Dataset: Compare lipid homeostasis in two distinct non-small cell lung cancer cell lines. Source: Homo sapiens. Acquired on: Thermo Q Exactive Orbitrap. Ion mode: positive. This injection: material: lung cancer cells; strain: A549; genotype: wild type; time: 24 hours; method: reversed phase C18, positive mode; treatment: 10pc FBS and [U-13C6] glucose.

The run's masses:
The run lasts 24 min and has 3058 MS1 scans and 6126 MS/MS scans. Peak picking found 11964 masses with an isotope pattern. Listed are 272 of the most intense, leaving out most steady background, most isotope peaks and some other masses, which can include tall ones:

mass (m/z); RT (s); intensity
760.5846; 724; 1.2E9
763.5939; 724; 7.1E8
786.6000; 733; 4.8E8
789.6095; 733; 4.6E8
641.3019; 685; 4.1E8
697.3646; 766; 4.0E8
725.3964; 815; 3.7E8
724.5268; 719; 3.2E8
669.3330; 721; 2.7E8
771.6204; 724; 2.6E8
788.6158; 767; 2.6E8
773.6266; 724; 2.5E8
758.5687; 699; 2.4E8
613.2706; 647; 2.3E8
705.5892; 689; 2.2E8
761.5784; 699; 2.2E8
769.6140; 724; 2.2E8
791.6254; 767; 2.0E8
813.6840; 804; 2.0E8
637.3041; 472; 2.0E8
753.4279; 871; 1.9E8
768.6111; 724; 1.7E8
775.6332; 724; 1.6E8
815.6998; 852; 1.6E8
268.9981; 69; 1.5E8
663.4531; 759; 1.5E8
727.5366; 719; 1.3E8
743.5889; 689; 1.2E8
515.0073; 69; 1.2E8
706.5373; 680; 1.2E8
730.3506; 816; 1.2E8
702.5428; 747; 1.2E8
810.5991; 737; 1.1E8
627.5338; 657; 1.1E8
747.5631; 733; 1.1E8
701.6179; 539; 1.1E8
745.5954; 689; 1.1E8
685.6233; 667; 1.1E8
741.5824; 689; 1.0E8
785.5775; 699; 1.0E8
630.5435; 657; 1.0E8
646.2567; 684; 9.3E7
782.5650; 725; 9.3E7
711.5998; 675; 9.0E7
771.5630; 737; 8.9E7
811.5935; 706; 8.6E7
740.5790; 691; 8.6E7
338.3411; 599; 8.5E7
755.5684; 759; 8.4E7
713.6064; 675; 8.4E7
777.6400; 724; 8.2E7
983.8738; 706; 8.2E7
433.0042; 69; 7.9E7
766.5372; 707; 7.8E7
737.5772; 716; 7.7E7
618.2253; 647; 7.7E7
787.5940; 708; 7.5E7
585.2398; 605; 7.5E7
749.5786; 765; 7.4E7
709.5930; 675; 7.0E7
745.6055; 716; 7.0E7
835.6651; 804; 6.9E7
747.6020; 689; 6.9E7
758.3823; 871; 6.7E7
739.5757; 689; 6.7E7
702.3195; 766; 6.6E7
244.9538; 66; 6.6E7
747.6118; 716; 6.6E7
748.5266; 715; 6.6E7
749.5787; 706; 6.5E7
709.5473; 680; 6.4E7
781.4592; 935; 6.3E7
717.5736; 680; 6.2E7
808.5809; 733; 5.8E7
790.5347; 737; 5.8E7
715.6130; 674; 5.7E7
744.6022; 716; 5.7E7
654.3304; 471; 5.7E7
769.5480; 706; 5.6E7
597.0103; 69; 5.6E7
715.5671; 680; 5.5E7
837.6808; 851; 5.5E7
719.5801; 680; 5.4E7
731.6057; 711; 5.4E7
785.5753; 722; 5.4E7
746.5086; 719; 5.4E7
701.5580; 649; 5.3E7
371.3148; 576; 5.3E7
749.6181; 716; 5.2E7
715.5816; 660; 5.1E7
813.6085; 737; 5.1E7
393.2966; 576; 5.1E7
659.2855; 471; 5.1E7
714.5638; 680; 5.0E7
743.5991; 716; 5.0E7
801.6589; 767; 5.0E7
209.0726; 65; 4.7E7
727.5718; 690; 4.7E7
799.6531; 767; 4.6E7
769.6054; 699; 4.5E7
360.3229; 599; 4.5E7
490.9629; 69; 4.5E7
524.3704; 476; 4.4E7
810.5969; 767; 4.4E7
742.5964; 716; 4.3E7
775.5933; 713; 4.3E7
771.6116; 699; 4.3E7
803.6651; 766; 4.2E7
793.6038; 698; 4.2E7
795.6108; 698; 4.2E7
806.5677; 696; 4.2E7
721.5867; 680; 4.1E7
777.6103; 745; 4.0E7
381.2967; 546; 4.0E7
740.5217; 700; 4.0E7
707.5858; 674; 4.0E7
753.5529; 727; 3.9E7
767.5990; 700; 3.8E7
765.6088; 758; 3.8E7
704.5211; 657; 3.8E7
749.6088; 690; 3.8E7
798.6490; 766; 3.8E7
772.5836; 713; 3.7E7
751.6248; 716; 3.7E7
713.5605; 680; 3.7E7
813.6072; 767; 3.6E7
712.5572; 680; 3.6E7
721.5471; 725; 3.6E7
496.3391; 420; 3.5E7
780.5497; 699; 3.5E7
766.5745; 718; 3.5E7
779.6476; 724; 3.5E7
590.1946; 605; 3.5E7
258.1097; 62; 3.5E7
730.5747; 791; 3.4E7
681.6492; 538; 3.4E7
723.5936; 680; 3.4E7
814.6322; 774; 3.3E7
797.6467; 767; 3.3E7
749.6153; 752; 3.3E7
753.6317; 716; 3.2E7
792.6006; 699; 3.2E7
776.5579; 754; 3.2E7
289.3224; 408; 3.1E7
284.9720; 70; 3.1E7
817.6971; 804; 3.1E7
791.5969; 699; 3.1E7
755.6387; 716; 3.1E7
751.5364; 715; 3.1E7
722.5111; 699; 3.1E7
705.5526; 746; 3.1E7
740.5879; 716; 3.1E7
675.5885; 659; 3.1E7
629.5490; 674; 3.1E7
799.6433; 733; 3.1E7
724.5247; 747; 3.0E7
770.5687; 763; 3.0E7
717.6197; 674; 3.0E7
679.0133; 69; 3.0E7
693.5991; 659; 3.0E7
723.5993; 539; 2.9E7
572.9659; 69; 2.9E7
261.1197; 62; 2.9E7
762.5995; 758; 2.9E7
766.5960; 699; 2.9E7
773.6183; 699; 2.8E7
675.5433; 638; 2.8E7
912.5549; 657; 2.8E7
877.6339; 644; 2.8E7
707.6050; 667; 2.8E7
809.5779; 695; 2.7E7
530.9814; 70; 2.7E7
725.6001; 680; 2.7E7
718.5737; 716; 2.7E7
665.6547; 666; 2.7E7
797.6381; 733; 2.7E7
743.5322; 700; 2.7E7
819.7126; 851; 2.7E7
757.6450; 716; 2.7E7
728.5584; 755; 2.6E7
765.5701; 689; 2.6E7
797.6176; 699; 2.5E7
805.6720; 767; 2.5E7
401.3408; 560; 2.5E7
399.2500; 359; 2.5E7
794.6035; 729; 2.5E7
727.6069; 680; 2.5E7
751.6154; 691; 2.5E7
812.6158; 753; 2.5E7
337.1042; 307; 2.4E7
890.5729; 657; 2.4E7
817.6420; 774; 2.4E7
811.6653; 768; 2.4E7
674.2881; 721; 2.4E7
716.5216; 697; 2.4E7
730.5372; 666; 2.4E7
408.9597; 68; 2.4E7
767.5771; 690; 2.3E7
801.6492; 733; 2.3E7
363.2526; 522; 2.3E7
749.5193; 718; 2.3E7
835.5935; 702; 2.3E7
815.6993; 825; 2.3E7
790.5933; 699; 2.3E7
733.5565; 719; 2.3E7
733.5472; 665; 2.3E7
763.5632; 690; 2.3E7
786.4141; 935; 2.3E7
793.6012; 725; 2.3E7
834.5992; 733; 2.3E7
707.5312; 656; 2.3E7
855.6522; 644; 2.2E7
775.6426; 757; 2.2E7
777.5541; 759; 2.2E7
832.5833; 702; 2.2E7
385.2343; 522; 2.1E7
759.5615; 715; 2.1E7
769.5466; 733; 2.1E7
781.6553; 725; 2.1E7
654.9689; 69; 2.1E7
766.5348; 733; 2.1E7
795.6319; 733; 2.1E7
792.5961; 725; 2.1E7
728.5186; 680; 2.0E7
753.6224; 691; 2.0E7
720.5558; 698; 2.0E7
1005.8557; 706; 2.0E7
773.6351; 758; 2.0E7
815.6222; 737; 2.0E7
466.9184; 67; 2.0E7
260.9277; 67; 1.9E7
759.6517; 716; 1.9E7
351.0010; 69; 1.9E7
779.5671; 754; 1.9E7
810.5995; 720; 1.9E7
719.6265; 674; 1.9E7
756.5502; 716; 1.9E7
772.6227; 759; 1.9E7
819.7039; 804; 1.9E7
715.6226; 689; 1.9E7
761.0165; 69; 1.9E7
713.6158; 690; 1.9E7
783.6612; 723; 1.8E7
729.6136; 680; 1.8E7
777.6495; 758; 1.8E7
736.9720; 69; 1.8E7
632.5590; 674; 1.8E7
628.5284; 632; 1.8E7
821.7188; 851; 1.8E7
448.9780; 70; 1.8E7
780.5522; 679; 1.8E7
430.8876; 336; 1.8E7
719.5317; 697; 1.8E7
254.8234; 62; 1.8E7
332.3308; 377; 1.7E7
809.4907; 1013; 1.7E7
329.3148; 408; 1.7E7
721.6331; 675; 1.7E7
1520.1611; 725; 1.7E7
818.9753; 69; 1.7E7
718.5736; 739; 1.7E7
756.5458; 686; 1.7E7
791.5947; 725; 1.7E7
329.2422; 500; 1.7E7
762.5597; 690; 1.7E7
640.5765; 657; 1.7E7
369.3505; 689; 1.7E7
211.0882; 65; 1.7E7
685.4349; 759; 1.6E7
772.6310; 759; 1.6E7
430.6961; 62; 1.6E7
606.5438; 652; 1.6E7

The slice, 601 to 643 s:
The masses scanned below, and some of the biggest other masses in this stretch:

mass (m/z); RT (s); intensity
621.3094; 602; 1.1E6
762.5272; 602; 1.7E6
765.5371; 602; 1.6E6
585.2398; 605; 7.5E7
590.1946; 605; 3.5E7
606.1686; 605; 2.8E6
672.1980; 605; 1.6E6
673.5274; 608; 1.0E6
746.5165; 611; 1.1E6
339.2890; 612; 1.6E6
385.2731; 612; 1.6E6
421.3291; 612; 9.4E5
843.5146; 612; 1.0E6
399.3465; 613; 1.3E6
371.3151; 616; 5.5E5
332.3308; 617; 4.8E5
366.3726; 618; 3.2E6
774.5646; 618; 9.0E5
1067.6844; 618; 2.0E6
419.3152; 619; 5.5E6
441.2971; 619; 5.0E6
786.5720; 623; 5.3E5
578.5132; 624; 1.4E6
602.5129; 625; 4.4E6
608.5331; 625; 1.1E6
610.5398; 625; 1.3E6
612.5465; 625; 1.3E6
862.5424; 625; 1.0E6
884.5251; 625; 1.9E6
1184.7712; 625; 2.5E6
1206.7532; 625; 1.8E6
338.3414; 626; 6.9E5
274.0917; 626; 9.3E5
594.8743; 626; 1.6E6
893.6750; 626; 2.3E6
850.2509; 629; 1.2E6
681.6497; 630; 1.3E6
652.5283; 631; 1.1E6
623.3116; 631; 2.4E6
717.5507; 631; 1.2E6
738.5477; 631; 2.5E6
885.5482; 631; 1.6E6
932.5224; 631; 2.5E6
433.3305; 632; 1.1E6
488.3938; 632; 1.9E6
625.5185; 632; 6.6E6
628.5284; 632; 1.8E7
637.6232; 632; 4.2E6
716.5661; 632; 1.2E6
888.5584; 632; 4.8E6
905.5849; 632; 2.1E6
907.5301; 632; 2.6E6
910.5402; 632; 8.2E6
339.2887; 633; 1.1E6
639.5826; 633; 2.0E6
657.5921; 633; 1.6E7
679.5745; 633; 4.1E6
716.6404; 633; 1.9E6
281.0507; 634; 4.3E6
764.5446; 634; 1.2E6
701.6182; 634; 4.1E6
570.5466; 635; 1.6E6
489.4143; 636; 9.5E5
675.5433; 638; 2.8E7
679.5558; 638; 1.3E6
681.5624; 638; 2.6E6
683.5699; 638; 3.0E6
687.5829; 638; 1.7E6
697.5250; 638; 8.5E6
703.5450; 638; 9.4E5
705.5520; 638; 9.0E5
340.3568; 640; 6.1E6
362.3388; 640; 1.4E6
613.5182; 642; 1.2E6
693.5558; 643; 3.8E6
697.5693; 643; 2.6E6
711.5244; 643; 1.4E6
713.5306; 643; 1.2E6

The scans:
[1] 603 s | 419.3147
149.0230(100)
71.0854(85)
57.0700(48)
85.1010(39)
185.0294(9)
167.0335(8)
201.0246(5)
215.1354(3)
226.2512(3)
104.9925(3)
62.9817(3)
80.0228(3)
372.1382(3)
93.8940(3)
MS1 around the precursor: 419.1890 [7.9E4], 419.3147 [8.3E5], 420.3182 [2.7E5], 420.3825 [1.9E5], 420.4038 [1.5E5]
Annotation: Likely formula C26H42O4 ([M+H]+, ion C26H43O4+). Estimated probability 0.97. Likely class: Benzene and substituted derivatives.
Annotated peaks:
  m/z 167.0335 C8H7O4+
  m/z 149.0230 C8H5O3+
  m/z 85.1010 C6H13+
  m/z 71.0854 C5H11+
  m/z 57.0700 C4H9+

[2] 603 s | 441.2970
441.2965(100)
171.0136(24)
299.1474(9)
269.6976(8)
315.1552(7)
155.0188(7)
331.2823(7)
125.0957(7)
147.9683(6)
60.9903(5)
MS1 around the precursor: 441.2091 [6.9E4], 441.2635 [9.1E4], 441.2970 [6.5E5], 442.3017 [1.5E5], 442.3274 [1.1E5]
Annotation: Comes out with scan 1, and the two masses fit one molecule, C26H42O4, as [M+H]+ there and [M+Na]+ here. The ion is then C26H42NaO4+.

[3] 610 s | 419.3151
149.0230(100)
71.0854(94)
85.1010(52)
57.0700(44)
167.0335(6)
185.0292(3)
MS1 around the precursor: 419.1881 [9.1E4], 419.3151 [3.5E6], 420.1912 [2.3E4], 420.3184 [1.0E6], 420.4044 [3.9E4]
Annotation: Likely formula C26H42O4 ([M+H]+, ion C26H43O4+). Estimated probability 0.98. Likely class: Benzene and substituted derivatives.
Annotated peaks:
  m/z 167.0335 C8H7O4+
  m/z 149.0230 C8H5O3+
  m/z 85.1010 C6H13+
  m/z 71.0854 C5H11+
  m/z 57.0700 C4H9+

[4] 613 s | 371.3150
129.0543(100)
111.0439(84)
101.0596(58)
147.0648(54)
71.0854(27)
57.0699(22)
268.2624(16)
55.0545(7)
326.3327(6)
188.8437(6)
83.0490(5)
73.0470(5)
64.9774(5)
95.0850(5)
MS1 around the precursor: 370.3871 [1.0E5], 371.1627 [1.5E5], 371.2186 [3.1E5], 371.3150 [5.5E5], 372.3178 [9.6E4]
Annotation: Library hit: Di(2-ethylhexyl) adipate; C22H42O4; [M+H]+; CCCCC(CC)COC(=O)CCCCC(=O)OCC(CC)CCCC. Class: Fatty Acyls.
Annotated peaks:
  m/z 147.0648 C6H11O4+
  m/z 129.0543 C6H9O3+
  m/z 111.0439 C6H7O2+
  m/z 101.0596 C5H9O2+
  m/z 83.0490 C5H7O+
  m/z 71.0854 C5H11+
  m/z 57.0699 C4H9+ (*CCCC)
  m/z 55.0545 C4H7+

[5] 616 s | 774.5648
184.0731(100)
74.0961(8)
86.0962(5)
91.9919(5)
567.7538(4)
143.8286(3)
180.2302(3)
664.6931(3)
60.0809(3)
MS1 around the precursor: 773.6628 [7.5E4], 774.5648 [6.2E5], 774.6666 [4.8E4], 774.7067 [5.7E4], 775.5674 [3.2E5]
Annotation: Likely formula C42H80NO9P ([M+H]+, ion C42H81NO9P+). Estimated probability 0.80. Likely class: Glycerophospholipids.
Annotated peaks:
  m/z 184.0731 C5H15NO4P+
  m/z 86.0962 C5H12N+
  m/z 74.0961 C4H12N+

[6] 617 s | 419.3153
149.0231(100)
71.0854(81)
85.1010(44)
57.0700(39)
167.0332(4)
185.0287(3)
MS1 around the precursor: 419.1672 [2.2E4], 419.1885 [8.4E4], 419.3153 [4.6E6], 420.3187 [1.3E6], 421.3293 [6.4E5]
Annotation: Likely formula C26H42O4 ([M+H]+, ion C26H43O4+). Estimated probability 0.99. Likely class: Benzene and substituted derivatives.
Annotated peaks:
  m/z 167.0332 C8H7O4+
  m/z 149.0231 C8H5O3+
  m/z 85.1010 C6H13+
  m/z 71.0854 C5H11+
  m/z 57.0700 C4H9+

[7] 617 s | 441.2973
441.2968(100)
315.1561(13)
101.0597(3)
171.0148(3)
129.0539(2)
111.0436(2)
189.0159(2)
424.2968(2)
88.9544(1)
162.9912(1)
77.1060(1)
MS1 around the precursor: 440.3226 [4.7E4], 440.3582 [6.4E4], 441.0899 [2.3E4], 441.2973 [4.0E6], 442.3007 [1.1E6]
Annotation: This mass peaks at the same time as that of scan 1, and together they fit one molecule, C26H42O4, as [M+H]+ there and [M+Na]+ here. [M+Na]+ of C26H42O4; a weak lead is Diisononyl phthalate, CC(C)CCCCCCOC(=O)c1ccccc1C(=O)OCCCCCCC(C)C or something close to it. Estimated probability 0.66. Likely class: Benzene and substituted derivatives.
Ranked candidates for C26H42O4 [M+Na]+:
  0.49 Diisononyl phthalate, CC(C)CCCCCCOC(=O)c1ccccc1C(=O)OCCCCCCC(C)C
  0.03 CCCCCCCCCOC(=O)c1ccccc1C(=O)OCC(C)CCC(C)CC
  0.48 something else
Annotated peaks:
  m/z 441.2968 precursor
  m/z 315.1561 C17H24NaO4+ (C9H18 lost)
  m/z 189.0159 C8H6NaO4+
  m/z 129.0539 C6H9O3+
  m/z 111.0436 C6H7O2+
  m/z 101.0597 C5H9O2+

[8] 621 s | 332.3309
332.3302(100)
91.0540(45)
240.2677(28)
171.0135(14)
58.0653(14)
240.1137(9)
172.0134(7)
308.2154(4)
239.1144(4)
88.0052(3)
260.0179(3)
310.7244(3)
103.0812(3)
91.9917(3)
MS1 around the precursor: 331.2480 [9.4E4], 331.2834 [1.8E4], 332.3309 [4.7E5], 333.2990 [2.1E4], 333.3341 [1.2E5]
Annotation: [M]+ of C23H42N; a weak lead is Benzyl-dimethyl-tetradecylammonium, CCCCCCCCCCCCCC[N+](C)(C)Cc1ccccc1 or something close to it. Estimated probability 0.62. Likely class: Benzene and substituted derivatives.
Annotated peaks:
  m/z 332.3302 precursor
  m/z 240.2677 C16H34N+ (C7H8 lost)
  m/z 91.0540 C7H7+
  m/z 58.0653 C3H8N+

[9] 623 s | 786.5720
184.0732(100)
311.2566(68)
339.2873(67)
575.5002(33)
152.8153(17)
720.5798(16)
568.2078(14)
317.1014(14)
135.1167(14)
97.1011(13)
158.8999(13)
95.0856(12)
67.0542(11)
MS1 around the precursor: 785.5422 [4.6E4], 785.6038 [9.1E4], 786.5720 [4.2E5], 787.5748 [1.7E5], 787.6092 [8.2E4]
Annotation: By mass alone: 135.1167 C10H15+, 97.1011 C7H13+, 95.0856 C7H11+, 67.0542 C5H7+. No formula scored well. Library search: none.

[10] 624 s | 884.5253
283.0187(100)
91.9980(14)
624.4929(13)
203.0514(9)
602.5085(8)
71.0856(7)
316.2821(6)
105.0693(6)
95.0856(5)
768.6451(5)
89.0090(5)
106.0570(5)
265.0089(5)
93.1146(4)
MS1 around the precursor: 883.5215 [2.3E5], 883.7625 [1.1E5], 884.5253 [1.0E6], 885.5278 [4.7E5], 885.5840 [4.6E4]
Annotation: By mass alone: 105.0693 C8H9+, 95.0856 C7H11+, 71.0856 C5H11+. No formula scored well. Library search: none.

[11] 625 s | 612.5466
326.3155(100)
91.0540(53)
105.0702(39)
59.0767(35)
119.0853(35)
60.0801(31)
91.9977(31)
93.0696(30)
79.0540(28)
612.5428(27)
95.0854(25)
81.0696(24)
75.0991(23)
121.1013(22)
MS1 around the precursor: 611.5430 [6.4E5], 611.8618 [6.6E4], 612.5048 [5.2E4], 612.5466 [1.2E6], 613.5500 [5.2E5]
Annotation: By mass alone: 121.1013 C9H13+, 119.0853 C9H11+, 105.0702 C8H9+, 95.0854 C7H11+, 93.0696 C7H9+, 91.0540 C7H7+, 81.0696 C6H9+, 79.0540 C6H7+, 60.0801 C3H10N+. No formula scored well. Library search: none.

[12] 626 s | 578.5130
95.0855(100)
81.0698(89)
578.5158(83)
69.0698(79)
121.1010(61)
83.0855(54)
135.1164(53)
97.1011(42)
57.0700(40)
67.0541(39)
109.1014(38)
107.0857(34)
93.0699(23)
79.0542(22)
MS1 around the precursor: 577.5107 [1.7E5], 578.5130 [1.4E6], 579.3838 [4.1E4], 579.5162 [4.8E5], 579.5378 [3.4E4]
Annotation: Tentative formulas, best first: C36H68NO4+ 0.90. Assuming C36H68NO4+: peaks explained: 135.1164 C10H15+, 121.1010 C9H13+, 109.1014 C8H13+, 107.0857 C8H11+, 97.1011 C7H13+, 95.0855 C7H11+, 93.0699 C7H9+, 83.0855 C6H11+, 81.0698 C6H9+, 79.0542 C6H7+, 69.0698 C5H9+, 67.0541 C5H7+, 57.0700 C4H9+. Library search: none.

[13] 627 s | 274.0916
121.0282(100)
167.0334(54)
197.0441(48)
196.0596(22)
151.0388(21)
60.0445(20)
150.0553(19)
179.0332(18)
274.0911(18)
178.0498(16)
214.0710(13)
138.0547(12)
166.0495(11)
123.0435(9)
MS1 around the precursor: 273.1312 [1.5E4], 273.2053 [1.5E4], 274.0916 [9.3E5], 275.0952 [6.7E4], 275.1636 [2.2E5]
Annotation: Likely formula C11H19NO9 ([M+H-2H2O]+, ion C11H16NO7+). Estimated probability 0.91. Likely class: Organooxygen compounds.
Annotated peaks:
  m/z 274.0911 precursor
  m/z 214.0710 C9H12NO5+ (C2H4O2 lost)
  m/z 197.0441 C9H9O5+ (C2H7NO2 lost)
  m/z 196.0596 C9H10NO4+ (C2H6O3 lost)
  m/z 179.0332 C9H7O4+
  m/z 178.0498 C9H8NO3+
  m/z 167.0334 C8H7O4+ (C3H9NO3 lost)
  m/z 166.0495 C8H8NO3+ (C3H8O4 lost)
  m/z 151.0388 C8H7O3+ (C3H9NO4 lost)
  m/z 150.0553 C8H8NO2+ (C3H8O5 lost)
  m/z 138.0547 C7H8NO2+ (C4H8O5 lost)
  m/z 123.0435 C7H7O2+ (C4H9NO5 lost)
  m/z 121.0282 C7H5O2+ (C4H11NO5 lost)
  m/z 60.0445 C2H6NO+

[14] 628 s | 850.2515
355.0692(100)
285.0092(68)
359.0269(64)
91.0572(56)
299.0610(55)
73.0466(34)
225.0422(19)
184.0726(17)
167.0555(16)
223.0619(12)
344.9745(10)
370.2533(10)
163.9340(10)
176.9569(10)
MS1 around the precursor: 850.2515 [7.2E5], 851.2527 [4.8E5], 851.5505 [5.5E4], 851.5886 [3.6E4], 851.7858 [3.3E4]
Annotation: Reads as siloxane background ion. Estimated probability 0.95.

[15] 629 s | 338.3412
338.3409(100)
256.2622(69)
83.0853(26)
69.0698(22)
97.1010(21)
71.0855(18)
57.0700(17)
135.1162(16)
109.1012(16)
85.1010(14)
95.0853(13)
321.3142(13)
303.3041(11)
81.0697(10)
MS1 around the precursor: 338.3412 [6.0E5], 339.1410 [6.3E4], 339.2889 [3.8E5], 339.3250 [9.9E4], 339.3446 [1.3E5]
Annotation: Composition C22H44NO+; not identified further. Estimated probability 1.00.
Annotated peaks:
  m/z 338.3409 precursor
  m/z 321.3142 C22H41O+ (NH3 lost)
  m/z 303.3041 C22H39+ (H2O + NH3 lost)
  m/z 256.2622 C16H34NO+ (C6H10 lost)
  m/z 135.1162 C10H15+
  m/z 109.1012 C8H13+
  m/z 97.1010 C7H13+
  m/z 95.0853 C7H11+
  m/z 85.1010 C6H13+
  m/z 83.0853 C6H11+
  m/z 81.0697 C6H9+
  m/z 71.0855 C5H11+
  m/z 69.0698 C5H9+
  m/z 57.0700 C4H9+

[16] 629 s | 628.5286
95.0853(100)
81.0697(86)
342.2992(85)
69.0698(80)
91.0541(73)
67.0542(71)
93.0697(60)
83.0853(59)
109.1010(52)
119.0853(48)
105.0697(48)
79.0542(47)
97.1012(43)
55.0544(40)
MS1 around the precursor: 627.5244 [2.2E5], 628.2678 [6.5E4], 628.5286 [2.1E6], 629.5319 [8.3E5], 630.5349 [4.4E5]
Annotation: Precursor ion composition C40H70NO4+; no structure assigned.
Annotated peaks:
  m/z 342.2992 C20H40NO3+
  m/z 119.0853 C9H11+
  m/z 109.1010 C8H13+
  m/z 105.0697 C8H9+
  m/z 97.1012 C7H13+
  m/z 95.0853 C7H11+
  m/z 93.0697 C7H9+
  m/z 91.0541 C7H7+
  m/z 83.0853 C6H11+
  m/z 81.0697 C6H9+
  m/z 79.0542 C6H7+
  m/z 69.0698 C5H9+
  m/z 67.0542 C5H7+
  m/z 55.0544 C4H7+

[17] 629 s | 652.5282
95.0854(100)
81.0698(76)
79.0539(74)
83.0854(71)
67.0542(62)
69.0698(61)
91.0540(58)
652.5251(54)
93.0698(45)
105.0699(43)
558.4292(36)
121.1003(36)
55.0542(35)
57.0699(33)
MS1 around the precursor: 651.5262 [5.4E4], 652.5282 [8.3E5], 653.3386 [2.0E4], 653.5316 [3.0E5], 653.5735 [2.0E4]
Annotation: By mass alone: 105.0699 C8H9+, 95.0854 C7H11+, 93.0698 C7H9+, 91.0540 C7H7+, 83.0854 C6H11+, 81.0698 C6H9+, 79.0539 C6H7+, 69.0698 C5H9+, 67.0542 C5H7+, 57.0699 C4H9+, 55.0542 C4H7+. No formula scored well. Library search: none.

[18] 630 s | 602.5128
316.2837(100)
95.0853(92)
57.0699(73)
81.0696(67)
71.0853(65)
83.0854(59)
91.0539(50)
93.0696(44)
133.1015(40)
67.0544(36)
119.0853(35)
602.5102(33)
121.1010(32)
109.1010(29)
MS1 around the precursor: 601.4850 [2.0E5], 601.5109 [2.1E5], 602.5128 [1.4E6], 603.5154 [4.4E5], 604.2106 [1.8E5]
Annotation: Precursor ion composition C38H68NO4+; no structure assigned.
Annotated peaks:
  m/z 602.5102 precursor
  m/z 316.2837 C18H38NO3+
  m/z 133.1015 C10H13+
  m/z 121.1010 C9H13+
  m/z 119.0853 C9H11+
  m/z 109.1010 C8H13+
  m/z 95.0853 C7H11+
  m/z 93.0696 C7H9+
  m/z 91.0539 C7H7+
  m/z 83.0854 C6H11+
  m/z 81.0696 C6H9+
  m/z 71.0853 C5H11+
  m/z 67.0544 C5H7+
  m/z 57.0699 C4H9+

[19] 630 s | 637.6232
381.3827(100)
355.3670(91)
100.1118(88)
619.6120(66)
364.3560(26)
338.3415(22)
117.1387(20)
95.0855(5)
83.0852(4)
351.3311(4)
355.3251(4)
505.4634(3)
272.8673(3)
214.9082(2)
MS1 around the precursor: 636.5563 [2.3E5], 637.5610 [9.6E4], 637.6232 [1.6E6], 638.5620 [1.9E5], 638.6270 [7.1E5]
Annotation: Likely formula C40H80N2O3 ([M+H]+, ion C40H81N2O3+). Estimated probability 0.98. Likely class: Fatty Acyls.
Annotated peaks:
  m/z 619.6120 C40H79N2O2+ (H2O lost)
  m/z 381.3827 C24H49N2O+
  m/z 364.3560 C24H46NO+
  m/z 355.3670 C22H47N2O+
  m/z 338.3415 C22H44NO+
  m/z 117.1387 C6H17N2+
  m/z 100.1118 C6H14N+
  m/z 95.0855 C7H11+

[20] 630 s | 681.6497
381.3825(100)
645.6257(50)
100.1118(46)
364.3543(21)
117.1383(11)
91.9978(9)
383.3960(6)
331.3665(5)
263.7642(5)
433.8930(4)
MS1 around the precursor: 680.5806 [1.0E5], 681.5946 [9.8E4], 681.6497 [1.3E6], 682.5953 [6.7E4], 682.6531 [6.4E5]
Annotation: Likely formula C42H84N2O4 ([M+H]+, ion C42H85N2O4+). Estimated probability 0.99. Likely class: Fatty Acyls.
Annotated peaks:
  m/z 645.6257 C42H81N2O2+ (2 H2O lost)
  m/z 381.3825 C24H49N2O+
  m/z 117.1383 C6H17N2+
  m/z 100.1118 C6H14N+
  m/z 91.9978 CH2NO4+

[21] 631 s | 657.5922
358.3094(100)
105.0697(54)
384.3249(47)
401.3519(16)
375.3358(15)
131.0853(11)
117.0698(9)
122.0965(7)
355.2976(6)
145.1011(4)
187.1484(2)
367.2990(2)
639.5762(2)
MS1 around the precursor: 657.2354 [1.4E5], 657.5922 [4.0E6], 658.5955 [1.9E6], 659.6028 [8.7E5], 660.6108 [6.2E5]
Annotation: Tentative composition C42H77N2O3+. Estimated probability 0.65.
Annotated peaks:
  m/z 401.3519 C26H45N2O+
  m/z 384.3249 C26H42NO+
  m/z 375.3358 C24H43N2O+
  m/z 358.3094 C24H40NO+
  m/z 355.2976 C25H39O+
  m/z 145.1011 C11H13+
  m/z 131.0853 C10H11+
  m/z 122.0965 C8H12N+
  m/z 117.0698 C9H9+
  m/z 105.0697 C8H9+

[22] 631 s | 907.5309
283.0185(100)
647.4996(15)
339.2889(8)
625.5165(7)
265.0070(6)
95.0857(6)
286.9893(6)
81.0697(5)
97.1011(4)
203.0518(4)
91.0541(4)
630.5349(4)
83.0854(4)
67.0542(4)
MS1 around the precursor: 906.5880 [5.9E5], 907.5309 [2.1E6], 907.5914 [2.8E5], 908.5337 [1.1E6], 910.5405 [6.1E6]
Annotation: Likely formula C47H81O13P ([M+Na]+, ion C47H81NaO13P+). Estimated probability 0.95. Likely class: Glycerophospholipids.
Annotated peaks:
  m/z 339.2889 C21H39O3+
  m/z 283.0185 C6H13NaO9P+
  m/z 265.0070 C6H11NaO8P+
  m/z 203.0518 C6H12NaO6+
  m/z 97.1011 C7H13+
  m/z 95.0857 C7H11+
  m/z 91.0541 C7H7+
  m/z 81.0697 C6H9+

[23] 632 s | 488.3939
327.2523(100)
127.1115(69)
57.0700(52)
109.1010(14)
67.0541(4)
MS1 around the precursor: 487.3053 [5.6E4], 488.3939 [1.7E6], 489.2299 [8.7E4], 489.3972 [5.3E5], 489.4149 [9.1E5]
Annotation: Composition C27H54NO6+; not identified further. Estimated probability 1.00. Likely class: Glycerolipids.
Annotated peaks:
  m/z 327.2523 C19H35O4+ (C8H19NO2 lost)
  m/z 127.1115 C8H15O+
  m/z 109.1010 C8H13+
  m/z 67.0541 C5H7+
  m/z 57.0700 C4H9+

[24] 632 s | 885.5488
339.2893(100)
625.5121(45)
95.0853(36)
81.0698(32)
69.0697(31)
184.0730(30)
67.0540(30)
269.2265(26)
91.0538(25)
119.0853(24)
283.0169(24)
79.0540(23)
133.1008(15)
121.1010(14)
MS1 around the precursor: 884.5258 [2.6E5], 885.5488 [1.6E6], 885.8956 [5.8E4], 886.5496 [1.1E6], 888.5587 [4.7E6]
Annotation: Appears at about the same time as scan 22, and the two masses fit one molecule, C47H81O13P, as [M+Na]+ there and [M+H]+ here. Without that clue: By mass alone: 133.1008 C10H13+, 121.1010 C9H13+, 119.0853 C9H11+, 95.0853 C7H11+, 91.0538 C7H7+, 81.0698 C6H9+, 79.0540 C6H7+, 69.0697 C5H9+, 67.0540 C5H7+. No formula scored well. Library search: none.

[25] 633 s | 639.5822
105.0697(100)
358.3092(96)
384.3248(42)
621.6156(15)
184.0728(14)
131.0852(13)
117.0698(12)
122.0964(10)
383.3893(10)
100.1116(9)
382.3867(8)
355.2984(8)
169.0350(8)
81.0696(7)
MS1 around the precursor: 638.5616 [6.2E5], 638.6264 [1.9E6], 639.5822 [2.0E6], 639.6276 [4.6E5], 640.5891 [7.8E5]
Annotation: Elutes with scan 21, and together they fit one molecule, C42H76N2O3, as [M+H]+ there and [M+H-H2O]+ here. The ion is then C42H75N2O2+.
Annotated peaks:
  m/z 384.3248 C26H42NO+
  m/z 358.3092 C24H40NO+
  m/z 355.2984 C25H39O+
  m/z 131.0852 C10H11+
  m/z 122.0964 C8H12N+
  m/z 117.0698 C9H9+
  m/z 105.0697 C8H9+
  m/z 100.1116 C6H14N+
  m/z 81.0696 C6H9+

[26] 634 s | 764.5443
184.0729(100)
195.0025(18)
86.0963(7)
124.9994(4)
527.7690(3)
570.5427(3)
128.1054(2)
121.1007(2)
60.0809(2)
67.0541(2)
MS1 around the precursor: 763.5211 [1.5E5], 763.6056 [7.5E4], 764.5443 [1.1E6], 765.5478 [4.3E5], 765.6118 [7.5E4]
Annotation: Tentative composition C40H79NO10P+. Estimated probability 0.73. Likely class: Glycerophospholipids.
Annotated peaks:
  m/z 184.0729 C5H15NO4P+
  m/z 124.9994 C2H6O4P+
  m/z 86.0963 C5H12N+

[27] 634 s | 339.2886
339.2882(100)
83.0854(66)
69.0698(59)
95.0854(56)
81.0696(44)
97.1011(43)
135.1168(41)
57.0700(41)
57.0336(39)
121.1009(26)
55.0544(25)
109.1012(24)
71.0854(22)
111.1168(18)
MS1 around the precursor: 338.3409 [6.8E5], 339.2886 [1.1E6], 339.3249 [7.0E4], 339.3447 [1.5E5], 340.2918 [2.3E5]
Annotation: Composition C21H39O3+; not identified further. Estimated probability 1.00. Likely class: Glycerolipids. Possibly formed in the source.
Annotated peaks:
  m/z 339.2882 precursor
  m/z 135.1168 C10H15+
  m/z 121.1009 C9H13+
  m/z 111.1168 C8H15+
  m/z 109.1012 C8H13+
  m/z 97.1011 C7H13+
  m/z 95.0854 C7H11+
  m/z 83.0854 C6H11+
  m/z 81.0696 C6H9+
  m/z 71.0854 C5H11+
  m/z 69.0698 C5H9+
  m/z 57.0700 C4H9+
  m/z 57.0336 C3H5O+
  m/z 55.0544 C4H7+

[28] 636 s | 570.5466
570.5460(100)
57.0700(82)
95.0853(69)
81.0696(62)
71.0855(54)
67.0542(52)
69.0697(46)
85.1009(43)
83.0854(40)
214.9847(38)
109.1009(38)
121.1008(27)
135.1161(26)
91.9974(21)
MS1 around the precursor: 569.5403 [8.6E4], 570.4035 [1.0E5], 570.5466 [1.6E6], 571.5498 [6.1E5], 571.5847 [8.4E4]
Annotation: By mass alone: 135.1161 C10H15+, 121.1008 C9H13+, 109.1009 C8H13+, 95.0853 C7H11+, 85.1009 C6H13+, 83.0854 C6H11+, 81.0696 C6H9+, 71.0855 C5H11+, 69.0697 C5H9+, 67.0542 C5H7+, 57.0700 C4H9+. Tentative formulas, best first: C35H72NO4+ 0.50. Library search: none.

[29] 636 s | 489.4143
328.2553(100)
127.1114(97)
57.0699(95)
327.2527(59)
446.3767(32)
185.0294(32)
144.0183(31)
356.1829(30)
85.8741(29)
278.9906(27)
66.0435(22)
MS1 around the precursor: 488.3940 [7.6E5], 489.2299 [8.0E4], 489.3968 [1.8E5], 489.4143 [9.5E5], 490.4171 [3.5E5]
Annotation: By mass alone: 127.1114 C8H15O+, 57.0699 C4H9+. No formula scored well. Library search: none.

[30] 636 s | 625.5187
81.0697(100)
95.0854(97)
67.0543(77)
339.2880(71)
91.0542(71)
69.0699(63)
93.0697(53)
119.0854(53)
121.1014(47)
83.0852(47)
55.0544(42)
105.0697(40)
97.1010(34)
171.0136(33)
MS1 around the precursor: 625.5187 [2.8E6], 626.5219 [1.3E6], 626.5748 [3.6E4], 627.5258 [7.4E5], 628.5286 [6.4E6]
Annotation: Composition C41H69O4+; not identified further. Estimated probability 0.99. Likely class: Glycerolipids.
Annotated peaks:
  m/z 339.2880 C21H39O3+
  m/z 121.1014 C9H13+
  m/z 119.0854 C9H11+
  m/z 105.0697 C8H9+
  m/z 97.1010 C7H13+
  m/z 95.0854 C7H11+
  m/z 93.0697 C7H9+
  m/z 91.0542 C7H7+
  m/z 83.0852 C6H11+
  m/z 81.0697 C6H9+
  m/z 69.0699 C5H9+
  m/z 67.0543 C5H7+
  m/z 55.0544 C4H7+

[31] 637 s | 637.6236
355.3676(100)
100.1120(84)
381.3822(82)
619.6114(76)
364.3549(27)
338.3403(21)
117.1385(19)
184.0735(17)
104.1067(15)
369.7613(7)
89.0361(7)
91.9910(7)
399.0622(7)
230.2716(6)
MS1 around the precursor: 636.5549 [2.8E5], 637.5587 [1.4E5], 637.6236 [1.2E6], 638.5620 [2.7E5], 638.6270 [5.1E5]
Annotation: Likely formula C40H80N2O3 ([M+H]+, ion C40H81N2O3+). Estimated probability 0.96. Likely class: Fatty Acyls.
Annotated peaks:
  m/z 619.6114 C40H79N2O2+ (H2O lost)
  m/z 381.3822 C24H49N2O+
  m/z 355.3676 C22H47N2O+
  m/z 338.3403 C22H44NO+
  m/z 117.1385 C6H17N2+
  m/z 104.1067 C5H14NO+
  m/z 100.1120 C6H14N+

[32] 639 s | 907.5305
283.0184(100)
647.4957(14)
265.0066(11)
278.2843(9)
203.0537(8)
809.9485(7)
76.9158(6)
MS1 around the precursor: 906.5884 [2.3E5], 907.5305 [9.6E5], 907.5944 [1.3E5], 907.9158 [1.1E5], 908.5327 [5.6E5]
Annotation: Likely formula C47H81O13P ([M+Na]+, ion C47H81NaO13P+). Estimated probability 0.97. Likely class: Glycerophospholipids.
Annotated peaks:
  m/z 647.4957 C34H73NaO7P+
  m/z 283.0184 C6H13NaO9P+
  m/z 203.0537 C8H11O6+

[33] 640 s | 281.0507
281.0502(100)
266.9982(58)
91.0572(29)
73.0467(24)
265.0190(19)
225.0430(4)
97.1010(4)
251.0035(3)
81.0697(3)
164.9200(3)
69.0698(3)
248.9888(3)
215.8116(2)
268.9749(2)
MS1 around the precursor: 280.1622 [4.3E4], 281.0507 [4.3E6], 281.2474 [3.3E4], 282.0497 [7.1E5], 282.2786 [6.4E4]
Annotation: Reads as siloxane background ion. Estimated probability 0.95.

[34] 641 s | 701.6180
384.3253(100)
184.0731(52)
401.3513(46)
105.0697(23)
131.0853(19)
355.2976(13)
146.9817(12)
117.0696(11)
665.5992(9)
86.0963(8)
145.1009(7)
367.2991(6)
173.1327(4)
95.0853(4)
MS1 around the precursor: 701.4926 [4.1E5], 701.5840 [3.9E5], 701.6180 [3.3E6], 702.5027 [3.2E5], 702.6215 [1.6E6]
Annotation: By mass alone: 145.1009 C11H13+, 131.0853 C10H11+, 117.0696 C9H9+, 105.0697 C8H9+, 86.0963 C5H12N+. No formula scored well. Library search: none.

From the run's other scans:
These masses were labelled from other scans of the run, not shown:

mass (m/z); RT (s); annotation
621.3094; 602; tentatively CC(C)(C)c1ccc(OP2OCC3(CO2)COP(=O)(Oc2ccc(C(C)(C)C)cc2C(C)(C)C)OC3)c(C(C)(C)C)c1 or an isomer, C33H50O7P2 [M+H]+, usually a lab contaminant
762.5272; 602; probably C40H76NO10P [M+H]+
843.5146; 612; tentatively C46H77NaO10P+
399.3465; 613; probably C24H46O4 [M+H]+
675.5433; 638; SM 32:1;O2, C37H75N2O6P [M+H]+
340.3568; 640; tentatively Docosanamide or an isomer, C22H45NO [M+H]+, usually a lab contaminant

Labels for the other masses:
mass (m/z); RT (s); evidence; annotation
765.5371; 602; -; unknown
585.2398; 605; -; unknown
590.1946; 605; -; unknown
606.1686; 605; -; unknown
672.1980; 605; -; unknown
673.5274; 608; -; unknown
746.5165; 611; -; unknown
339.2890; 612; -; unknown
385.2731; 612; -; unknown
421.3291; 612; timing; probably [M+Na]+ of the molecule that gives 399.3465 (C24H46O4)
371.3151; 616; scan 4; putatively Di(2-ethylhexyl) adipate, C22H42O4 [M+H]+, usually a lab contaminant
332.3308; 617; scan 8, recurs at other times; tentatively Benzyl-dimethyl-tetradecylammonium or an isomer, C23H42N [M]+, usually a lab contaminant (perhaps background, or a peak's tail)
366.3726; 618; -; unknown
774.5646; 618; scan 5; probably C42H80NO9P [M+H]+
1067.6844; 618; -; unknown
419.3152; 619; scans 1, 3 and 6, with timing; probably [M+H]+ of the molecule that gives 441.2971 (tentatively Diisononyl phthalate or an isomer), usually a lab contaminant
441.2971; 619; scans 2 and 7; tentatively Diisononyl phthalate or an isomer, C26H42O4 [M+Na]+, usually a lab contaminant
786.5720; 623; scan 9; unknown
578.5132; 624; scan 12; unknown
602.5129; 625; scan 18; C38H68NO4+
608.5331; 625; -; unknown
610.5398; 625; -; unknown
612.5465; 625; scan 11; unknown
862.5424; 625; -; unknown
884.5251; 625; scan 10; unknown
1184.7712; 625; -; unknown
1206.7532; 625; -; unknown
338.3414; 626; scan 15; C22H44NO+
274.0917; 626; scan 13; probably C11H19NO9 [M+H-2H2O]+
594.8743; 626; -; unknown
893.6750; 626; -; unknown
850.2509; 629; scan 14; probably a siloxane background ion
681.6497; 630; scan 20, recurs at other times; probably C42H84N2O4 [M+H]+ (perhaps background, or a peak's tail)
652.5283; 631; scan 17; unknown
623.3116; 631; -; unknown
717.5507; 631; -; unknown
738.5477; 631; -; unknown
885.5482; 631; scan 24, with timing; probably [M+H]+ of the molecule that gives 907.5301 (C47H81O13P)
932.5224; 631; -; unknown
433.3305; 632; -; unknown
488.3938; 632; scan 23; C27H54NO6+
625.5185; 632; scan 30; C41H69O4+
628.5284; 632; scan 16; C40H70NO4+
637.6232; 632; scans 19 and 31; probably C40H80N2O3 [M+H]+
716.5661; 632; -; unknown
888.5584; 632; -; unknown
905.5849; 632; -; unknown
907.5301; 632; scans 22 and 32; probably C47H81O13P [M+Na]+
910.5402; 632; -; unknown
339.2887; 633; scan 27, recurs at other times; C21H39O3+ (perhaps background, or a peak's tail)
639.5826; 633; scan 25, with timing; probably [M+H-H2O]+ of the molecule that gives 657.5921 (tentatively C42H76N2O3)
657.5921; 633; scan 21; tentatively C42H77N2O3+, which with 679.5745 and 639.5826 fits [M+H]+ of C42H76N2O3
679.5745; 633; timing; probably [M+Na]+ of the molecule that gives 657.5921 (tentatively C42H76N2O3)
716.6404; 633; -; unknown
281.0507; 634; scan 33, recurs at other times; probably a siloxane background ion (perhaps background, or a peak's tail)
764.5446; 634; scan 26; tentatively C40H79NO10P+
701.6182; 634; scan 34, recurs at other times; unknown (perhaps background, or a peak's tail)
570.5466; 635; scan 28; unknown
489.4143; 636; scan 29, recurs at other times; unknown (perhaps background, or a peak's tail)
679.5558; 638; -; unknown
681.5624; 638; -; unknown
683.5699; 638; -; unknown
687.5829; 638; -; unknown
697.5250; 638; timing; probably [M+Na]+ of the molecule that gives 675.5433 (SM 32:1;O2)
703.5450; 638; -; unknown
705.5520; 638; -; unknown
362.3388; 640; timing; probably [M+Na]+ of the molecule that gives 340.3568 (tentatively Docosanamide or an isomer), usually a lab contaminant
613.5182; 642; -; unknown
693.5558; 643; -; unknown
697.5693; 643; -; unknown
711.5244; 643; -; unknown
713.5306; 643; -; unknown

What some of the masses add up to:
- At 613 s, 2 masses probably come from one molecule, C24H46O4: 399.3465 [M+H]+ and 421.3291 [M+Na]+.
- At 619 s, 2 masses probably come from one molecule, tentatively Diisononyl phthalate or an isomer (C26H42O4), usually a lab contaminant: 441.2971 [M+Na]+ and 419.3152 [M+H]+.
- At 632 s, 2 masses probably come from one molecule, C47H81O13P: 907.5301 [M+Na]+ and 885.5482 [M+H]+.
- At 633 s, 3 masses probably come from one molecule, C42H76N2O3: 657.5921 [M+H]+, 679.5745 [M+Na]+ and 639.5826 [M+H-H2O]+.
- At 638 s, 2 masses probably come from one molecule, SM 32:1;O2 (C37H75N2O6P): 675.5433 [M+H]+ and 697.5250 [M+Na]+.
- At 640 s, 2 masses probably come from one molecule, tentatively Docosanamide or an isomer (C22H45NO), usually a lab contaminant: 340.3568 [M+H]+ and 362.3388 [M+Na]+.